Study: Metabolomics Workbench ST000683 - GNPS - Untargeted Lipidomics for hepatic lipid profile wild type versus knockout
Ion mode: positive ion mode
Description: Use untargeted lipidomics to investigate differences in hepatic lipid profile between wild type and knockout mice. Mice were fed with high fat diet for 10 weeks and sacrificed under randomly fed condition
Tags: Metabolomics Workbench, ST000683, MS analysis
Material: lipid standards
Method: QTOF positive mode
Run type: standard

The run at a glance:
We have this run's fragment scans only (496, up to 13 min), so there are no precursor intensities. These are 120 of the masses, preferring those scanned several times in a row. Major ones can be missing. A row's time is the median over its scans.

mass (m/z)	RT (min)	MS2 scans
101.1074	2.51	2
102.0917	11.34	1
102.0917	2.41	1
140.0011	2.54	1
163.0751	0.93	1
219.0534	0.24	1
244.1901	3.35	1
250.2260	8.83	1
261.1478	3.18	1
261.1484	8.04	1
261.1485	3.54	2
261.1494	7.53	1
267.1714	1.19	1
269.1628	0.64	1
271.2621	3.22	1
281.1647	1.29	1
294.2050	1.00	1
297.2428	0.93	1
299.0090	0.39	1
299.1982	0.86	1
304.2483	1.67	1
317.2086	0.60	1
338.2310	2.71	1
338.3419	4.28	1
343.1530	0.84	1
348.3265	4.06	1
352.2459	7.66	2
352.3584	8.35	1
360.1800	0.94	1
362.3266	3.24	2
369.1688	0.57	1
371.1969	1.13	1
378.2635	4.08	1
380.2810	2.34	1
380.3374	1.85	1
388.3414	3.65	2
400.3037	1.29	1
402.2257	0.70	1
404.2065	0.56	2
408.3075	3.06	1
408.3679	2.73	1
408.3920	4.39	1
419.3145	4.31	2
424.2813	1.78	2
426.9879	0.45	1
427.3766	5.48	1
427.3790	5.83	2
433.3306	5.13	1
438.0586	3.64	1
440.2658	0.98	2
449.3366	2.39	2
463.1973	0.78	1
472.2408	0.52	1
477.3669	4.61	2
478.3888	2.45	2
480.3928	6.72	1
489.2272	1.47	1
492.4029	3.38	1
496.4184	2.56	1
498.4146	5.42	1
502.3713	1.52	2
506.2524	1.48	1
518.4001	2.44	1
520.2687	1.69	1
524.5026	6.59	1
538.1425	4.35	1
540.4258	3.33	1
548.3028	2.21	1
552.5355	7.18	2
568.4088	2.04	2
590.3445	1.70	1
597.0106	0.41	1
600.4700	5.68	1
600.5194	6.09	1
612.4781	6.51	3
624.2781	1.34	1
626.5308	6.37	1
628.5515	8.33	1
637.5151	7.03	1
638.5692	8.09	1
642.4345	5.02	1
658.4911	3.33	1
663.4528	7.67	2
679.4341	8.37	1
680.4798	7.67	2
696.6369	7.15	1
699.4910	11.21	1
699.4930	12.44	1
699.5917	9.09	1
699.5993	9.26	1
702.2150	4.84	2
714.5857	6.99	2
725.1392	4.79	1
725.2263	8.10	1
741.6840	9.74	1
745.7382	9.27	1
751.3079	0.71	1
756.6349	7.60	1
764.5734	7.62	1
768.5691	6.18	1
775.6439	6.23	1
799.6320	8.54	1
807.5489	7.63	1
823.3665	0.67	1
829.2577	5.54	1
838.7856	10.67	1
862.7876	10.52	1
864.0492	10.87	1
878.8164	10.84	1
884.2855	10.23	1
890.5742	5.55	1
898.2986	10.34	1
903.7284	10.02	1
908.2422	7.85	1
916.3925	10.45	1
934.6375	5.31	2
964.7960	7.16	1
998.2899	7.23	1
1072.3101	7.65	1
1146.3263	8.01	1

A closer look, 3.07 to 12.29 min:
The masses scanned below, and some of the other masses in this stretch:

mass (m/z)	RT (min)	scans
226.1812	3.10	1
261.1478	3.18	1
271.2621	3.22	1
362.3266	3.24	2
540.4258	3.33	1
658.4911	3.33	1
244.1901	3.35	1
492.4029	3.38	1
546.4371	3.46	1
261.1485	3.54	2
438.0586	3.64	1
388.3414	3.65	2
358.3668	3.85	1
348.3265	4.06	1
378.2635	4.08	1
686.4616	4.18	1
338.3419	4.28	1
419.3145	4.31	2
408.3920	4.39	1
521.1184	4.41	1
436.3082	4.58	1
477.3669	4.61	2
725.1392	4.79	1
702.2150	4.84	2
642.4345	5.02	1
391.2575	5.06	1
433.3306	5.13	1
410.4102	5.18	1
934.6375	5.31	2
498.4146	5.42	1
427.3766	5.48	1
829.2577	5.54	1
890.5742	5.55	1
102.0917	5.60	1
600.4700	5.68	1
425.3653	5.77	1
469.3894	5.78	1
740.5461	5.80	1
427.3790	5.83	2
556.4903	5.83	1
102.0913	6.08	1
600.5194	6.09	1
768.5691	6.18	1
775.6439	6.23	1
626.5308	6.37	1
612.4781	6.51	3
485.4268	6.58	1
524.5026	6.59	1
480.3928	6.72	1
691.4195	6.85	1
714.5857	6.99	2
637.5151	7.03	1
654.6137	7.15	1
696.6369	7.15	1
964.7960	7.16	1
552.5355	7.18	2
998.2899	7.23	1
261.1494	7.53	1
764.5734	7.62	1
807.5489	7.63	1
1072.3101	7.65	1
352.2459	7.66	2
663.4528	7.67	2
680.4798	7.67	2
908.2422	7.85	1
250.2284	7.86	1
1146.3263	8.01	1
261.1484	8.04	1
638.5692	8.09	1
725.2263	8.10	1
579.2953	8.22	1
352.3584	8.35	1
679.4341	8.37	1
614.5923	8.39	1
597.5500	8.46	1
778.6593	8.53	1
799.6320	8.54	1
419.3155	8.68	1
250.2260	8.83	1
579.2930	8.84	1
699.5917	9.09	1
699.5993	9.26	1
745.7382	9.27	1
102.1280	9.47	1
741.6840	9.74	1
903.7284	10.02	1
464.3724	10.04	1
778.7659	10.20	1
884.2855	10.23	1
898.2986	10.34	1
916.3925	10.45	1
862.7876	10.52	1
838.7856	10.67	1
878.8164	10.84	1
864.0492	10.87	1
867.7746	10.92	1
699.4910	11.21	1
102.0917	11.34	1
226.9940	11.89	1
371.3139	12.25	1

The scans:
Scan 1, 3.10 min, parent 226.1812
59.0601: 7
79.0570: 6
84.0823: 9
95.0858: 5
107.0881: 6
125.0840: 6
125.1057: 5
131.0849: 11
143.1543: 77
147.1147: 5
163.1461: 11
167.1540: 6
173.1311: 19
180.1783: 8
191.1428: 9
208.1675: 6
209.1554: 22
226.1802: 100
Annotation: Losses from the precursor: NH3 to 209.1554, H2O + NH3 to 191.1428. Fragments with one fitting formula: 95.0858 C7H11+.

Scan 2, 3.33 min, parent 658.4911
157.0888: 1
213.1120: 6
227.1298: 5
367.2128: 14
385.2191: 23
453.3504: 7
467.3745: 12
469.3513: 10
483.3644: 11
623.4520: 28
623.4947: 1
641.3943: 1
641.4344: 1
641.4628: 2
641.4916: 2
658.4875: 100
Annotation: Losses from the precursor: H2O + NH3 to 623.4520. Tentative formulas, best first: C42H64N3O3+ 0.09.

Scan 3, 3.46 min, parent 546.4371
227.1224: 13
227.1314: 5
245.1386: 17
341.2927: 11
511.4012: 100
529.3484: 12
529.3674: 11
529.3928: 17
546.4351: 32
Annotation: Losses from the precursor: H2O + NH3 to 511.4012. Tentative formulas, best first: C30H60NO7+ 0.42.

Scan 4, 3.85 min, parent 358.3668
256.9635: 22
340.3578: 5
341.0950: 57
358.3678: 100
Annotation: Tentative composition C22H48NO2+.

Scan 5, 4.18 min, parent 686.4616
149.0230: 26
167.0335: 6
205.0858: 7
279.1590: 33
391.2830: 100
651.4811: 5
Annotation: Tentative formulas, best first: C40H64NO8+ 0.16.

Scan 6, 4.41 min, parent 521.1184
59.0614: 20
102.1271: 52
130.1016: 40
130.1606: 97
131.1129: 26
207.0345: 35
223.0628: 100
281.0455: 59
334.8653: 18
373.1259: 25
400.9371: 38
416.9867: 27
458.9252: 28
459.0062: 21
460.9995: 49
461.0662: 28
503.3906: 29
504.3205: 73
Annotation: Likely siloxane background ion. This scan alone may not settle the call.

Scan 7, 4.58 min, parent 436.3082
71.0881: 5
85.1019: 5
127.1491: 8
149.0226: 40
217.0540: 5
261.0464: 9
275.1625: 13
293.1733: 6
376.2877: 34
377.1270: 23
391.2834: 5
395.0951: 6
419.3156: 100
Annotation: Losses from the precursor: C2H4O2 to 376.2877. Fragments with one fitting formula: 127.1491 C9H19+.

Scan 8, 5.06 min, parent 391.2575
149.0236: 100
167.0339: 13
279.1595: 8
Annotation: Tentative formulas, best first: C22H35N2O4+ 0.22.

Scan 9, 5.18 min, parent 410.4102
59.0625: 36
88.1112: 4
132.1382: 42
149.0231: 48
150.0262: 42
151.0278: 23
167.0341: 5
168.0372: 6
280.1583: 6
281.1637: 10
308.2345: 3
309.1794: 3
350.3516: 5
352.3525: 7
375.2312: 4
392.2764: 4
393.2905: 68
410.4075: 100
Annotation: Fragments with one fitting formula: 132.1382 C7H18NO+, 88.1112 C5H14N+.

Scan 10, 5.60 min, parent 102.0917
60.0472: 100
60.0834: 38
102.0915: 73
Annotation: Tentative composition C5H12NO+.

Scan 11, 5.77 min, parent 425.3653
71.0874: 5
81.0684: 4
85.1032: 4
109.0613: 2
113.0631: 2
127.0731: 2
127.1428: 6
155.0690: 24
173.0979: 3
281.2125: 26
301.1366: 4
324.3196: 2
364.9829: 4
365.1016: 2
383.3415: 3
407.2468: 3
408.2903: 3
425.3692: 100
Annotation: Tentative formulas, best first: C26H49O4+ 0.09. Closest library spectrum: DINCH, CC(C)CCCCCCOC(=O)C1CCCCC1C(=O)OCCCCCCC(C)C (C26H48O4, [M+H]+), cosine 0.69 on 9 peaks; too weak to name it.

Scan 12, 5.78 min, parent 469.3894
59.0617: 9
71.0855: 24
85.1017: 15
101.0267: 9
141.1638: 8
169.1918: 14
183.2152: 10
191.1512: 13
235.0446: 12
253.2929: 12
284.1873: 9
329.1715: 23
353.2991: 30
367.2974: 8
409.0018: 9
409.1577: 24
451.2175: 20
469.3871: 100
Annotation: Ion formula C28H53O5+; adduct and structure open. This ion alone may not settle the call.

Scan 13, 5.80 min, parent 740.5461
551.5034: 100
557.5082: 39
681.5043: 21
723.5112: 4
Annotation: Tentative composition C38H79NO10P+.
Fragment ions: 551.5034 C35H67O4+ | 681.5043 C36H74O9P+ loss of C2H5NO | 723.5112 C38H76O10P+ loss of NH3

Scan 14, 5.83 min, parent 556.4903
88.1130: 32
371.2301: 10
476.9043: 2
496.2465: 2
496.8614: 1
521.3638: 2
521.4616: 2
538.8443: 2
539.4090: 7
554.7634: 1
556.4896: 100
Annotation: Tentative composition C33H66NO5+. This spectrum alone may not be enough to confirm it.

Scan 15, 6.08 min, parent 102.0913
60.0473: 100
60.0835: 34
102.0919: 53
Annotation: Tentative composition C5H12NO+.

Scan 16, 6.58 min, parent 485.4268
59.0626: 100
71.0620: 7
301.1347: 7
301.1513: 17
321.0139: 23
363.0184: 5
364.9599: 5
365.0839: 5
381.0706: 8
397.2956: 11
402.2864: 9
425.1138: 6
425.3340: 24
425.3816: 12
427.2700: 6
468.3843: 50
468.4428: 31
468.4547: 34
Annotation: Tentative composition C28H57N2O4+. This ion alone may not settle the call.

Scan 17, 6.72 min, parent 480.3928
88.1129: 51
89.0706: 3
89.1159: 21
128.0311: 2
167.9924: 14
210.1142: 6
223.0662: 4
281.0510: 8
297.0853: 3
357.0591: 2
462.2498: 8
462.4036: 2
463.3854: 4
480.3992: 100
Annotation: Fragments with one fitting formula: 89.0706 C3H9N2O+, 88.1129 C5H14N+.

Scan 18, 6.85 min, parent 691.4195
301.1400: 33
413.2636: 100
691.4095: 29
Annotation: Tentative composition C40H60NaO8+.
Fragment ions: 301.1400 C16H22NaO4+ | 413.2636 C24H38NaO4+

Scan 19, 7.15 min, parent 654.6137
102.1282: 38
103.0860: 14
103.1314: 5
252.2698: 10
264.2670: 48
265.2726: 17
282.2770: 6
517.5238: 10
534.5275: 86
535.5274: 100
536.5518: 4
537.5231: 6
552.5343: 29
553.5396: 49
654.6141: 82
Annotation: Fragments with one fitting formula: 103.0860 C4H11N2O+, 102.1282 C6H16N+.

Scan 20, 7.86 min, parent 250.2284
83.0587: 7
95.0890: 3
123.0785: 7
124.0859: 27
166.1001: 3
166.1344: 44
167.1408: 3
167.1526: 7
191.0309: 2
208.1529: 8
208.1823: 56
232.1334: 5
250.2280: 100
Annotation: C15H28N3+; most likely C15H27N3 as [M+H]+. No structure assigned.
Fragment ions: 124.0859 C6H10N3+ | 166.1344 C9H16N3+ loss of C6H12 | 208.1823 C12H22N3+ loss of C3H6 | 250.2280 precursor

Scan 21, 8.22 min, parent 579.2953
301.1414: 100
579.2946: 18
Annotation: Ion formula C32H44NaO8+; adduct and structure open. This scan alone may not settle the call.

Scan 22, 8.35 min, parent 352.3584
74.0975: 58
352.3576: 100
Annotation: Fragments with one fitting formula: 74.0975 C4H12N+. Tentative formulas, best first: C23H46NO+ 0.80. If right, neutral C23H45NO, [M+H]+.

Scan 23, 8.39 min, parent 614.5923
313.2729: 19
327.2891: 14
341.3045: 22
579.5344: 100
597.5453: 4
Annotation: Tentative formulas, best first: C41H76NO2+ 0.11.

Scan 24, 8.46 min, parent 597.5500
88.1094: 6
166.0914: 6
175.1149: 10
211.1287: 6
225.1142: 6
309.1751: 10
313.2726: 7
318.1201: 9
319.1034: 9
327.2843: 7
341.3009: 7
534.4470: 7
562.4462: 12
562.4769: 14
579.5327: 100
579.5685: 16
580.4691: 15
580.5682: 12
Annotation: Tentative composition C37H73O5+. This ion alone may not settle the call.
Fragment ions: 313.2726 C19H37O3+ | 579.5327 C37H71O4+ loss of H2O

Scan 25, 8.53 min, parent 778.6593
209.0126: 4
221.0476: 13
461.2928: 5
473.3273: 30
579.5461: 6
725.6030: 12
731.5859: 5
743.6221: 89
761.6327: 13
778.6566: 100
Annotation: Losses from the precursor: NH3 to 761.6327, H2O + NH3 to 743.6221.

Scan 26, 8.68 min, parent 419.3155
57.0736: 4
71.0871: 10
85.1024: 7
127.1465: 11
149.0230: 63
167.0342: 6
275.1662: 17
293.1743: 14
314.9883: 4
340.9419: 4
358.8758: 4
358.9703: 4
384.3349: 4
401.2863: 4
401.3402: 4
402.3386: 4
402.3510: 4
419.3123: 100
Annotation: Tentative composition C26H43O4+. This spectrum alone may not be enough to confirm it.
Fragment ions: 85.1024 C6H13+ | 149.0230 C8H5O3+ | 167.0342 C8H7O4+ | 275.1662 C17H23O3+ | 293.1743 C17H25O4+ | 419.3123 precursor
Ranked candidates for C26H42O4 [M+H]+: Diisononyl phthalate, CC(C)CCCCCCOC(=O)c1ccccc1C(=O)OCCCCCCC(C)C (0.21) | Bis(3,5,5-trimethylhexyl) phthalate, CC(CCOC(=O)c1ccccc1C(=O)OCCC(C)CC(C)(C)C)CC(C)(C)C (0.05) | not listed (0.74)

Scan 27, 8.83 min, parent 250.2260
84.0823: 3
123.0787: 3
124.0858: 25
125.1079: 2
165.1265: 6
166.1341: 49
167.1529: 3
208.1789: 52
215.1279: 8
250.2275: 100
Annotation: Tentative composition C15H28N3+. This scan alone may not settle the call.
Fragment ions: 124.0858 C6H10N3+ | 125.1079 C7H13N2+ | 166.1341 C9H16N3+ loss of C6H12 | 167.1529 C10H19N2+ loss of C5H9N | 250.2275 precursor

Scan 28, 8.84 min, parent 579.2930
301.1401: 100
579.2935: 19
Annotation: Tentatively Dibutyl phthalate, CCCCOC(=O)c1ccccc1C(=O)OCCCC or a related isomer (C16H22O4, [2M+Na]+). This ion alone may not settle the call.
Fragment ions: 301.1401 C16H22NaO4+ | 579.2935 precursor

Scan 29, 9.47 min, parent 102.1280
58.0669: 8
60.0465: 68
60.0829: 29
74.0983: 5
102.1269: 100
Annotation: Tentative composition C6H16N+.

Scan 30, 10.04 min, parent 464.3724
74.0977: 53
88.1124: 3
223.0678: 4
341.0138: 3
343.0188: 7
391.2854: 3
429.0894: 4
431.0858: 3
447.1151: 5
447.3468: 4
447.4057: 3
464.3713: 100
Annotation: Tentative composition C28H50NO4+. Likely class: Steroids and steroid derivatives.
Fragment ions: 74.0977 C4H12N+ | 88.1124 C5H14N+ | 391.2854 C24H39O4+ loss of C4H11N | 447.3468 C28H47O4+ loss of NH3 | 464.3713 precursor

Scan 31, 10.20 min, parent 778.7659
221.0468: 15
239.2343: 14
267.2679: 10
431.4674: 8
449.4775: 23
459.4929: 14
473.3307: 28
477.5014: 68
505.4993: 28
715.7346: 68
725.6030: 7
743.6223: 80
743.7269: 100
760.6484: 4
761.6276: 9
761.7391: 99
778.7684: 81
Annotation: Losses from the precursor: NH3 to 761.7391, H2O + NH3 to 743.7269.

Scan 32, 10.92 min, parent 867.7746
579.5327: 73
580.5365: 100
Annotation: Ion formula C55H104NaO5+; adduct and structure open. This ion alone may not settle the call.

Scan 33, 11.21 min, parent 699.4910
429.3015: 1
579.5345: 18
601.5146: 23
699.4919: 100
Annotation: A weak lead: PA 34:0, C37H73O8P, [M+Na]+.
Fragment ions: 579.5345 C35H72NaO4+ | 601.5146 C37H70NaO4+ loss of H3PO4 | 699.4919 precursor

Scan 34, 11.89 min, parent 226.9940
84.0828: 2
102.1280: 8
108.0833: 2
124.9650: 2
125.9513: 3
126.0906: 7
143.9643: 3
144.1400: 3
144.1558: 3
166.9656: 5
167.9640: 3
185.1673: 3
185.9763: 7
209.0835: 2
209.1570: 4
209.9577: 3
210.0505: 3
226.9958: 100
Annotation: Not annotated.

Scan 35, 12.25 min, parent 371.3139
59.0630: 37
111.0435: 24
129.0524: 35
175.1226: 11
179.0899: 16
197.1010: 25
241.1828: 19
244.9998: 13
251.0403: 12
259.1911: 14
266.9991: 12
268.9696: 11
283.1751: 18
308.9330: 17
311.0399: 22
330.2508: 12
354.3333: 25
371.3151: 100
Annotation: Tentative composition C22H43O4+. This scan alone may not settle the call.

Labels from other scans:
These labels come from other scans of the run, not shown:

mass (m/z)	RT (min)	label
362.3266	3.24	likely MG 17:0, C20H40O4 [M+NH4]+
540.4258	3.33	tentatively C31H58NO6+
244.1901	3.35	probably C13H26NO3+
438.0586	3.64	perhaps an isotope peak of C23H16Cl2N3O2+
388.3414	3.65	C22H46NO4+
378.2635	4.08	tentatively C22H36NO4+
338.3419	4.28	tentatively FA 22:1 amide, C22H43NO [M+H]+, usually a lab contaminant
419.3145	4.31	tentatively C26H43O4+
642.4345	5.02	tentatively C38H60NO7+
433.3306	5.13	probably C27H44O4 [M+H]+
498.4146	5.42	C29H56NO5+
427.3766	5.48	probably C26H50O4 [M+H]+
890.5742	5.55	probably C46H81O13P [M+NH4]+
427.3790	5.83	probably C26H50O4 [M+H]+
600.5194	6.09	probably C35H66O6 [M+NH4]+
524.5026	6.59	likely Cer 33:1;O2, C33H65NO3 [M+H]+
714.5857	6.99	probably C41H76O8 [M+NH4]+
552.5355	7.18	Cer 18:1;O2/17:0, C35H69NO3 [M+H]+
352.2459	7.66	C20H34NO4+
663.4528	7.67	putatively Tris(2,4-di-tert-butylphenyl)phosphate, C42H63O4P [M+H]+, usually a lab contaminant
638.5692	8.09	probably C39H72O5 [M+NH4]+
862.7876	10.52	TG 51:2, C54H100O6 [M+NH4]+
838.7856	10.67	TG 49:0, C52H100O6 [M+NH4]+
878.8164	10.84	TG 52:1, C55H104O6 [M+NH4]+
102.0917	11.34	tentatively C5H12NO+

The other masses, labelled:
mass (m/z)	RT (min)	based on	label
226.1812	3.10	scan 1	not assigned
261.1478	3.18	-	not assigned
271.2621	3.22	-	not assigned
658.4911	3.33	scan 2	not assigned
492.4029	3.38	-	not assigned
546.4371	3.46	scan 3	not assigned
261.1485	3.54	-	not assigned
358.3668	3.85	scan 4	tentatively C22H48NO2+
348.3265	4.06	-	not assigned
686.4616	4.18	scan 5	not assigned
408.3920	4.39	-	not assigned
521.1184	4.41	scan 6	probably a siloxane background ion
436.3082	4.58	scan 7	not assigned
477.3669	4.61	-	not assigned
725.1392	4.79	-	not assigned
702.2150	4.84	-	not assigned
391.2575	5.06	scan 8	not assigned
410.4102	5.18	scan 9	not assigned
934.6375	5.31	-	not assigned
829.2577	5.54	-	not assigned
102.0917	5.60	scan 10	tentatively C5H12NO+
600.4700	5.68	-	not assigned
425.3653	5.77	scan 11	not assigned
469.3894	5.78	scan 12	probably C28H53O5+
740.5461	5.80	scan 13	tentatively C38H79NO10P+
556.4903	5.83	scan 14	tentatively C33H66NO5+
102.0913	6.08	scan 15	tentatively C5H12NO+
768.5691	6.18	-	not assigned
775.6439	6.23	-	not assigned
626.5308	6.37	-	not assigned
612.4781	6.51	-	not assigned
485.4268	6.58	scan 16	tentatively C28H57N2O4+
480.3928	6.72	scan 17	not assigned
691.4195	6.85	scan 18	tentatively C40H60NaO8+
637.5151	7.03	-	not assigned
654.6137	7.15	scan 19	not assigned
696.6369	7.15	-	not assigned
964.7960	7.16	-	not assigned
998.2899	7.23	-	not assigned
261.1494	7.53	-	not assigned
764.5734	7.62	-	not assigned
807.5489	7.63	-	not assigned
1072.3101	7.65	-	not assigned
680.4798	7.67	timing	probably [M+NH4]+ of the molecule that gives 663.4528 (putatively Tris(2,4-di-tert-butylphenyl)phosphate), usually a lab contaminant
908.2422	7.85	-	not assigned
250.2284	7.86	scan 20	probably C15H27N3 [M+H]+
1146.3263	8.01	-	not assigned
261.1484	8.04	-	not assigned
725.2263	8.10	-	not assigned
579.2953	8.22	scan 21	probably C32H44NaO8+
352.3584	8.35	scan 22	not assigned
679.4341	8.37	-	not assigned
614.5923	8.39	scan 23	not assigned
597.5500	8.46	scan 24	tentatively C37H73O5+
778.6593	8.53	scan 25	not assigned
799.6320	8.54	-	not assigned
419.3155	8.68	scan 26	tentatively C26H43O4+
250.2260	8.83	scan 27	tentatively C15H28N3+
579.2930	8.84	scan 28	tentatively Dibutyl phthalate or an isomer, C16H22O4 [2M+Na]+, usually a lab contaminant
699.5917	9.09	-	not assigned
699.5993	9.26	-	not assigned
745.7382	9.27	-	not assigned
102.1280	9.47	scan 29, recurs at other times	tentatively C6H16N+ (perhaps background, or a peak's tail)
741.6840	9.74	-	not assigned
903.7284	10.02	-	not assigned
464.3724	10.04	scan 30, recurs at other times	tentatively C28H50NO4+ (perhaps background, or a peak's tail)
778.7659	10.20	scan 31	not assigned
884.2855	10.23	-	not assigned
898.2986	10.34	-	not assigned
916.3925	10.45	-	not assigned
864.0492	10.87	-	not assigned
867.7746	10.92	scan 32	probably C55H104NaO5+
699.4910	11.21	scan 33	tentatively PA 34:0, C37H73O8P [M+Na]+
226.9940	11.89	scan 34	not assigned
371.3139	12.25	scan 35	tentatively C22H43O4+

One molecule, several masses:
- At 7.67 min, 2 masses probably come from one molecule, putatively Tris(2,4-di-tert-butylphenyl)phosphate (C42H63O4P), usually a lab contaminant: 663.4528 [M+H]+ and 680.4798 [M+NH4]+.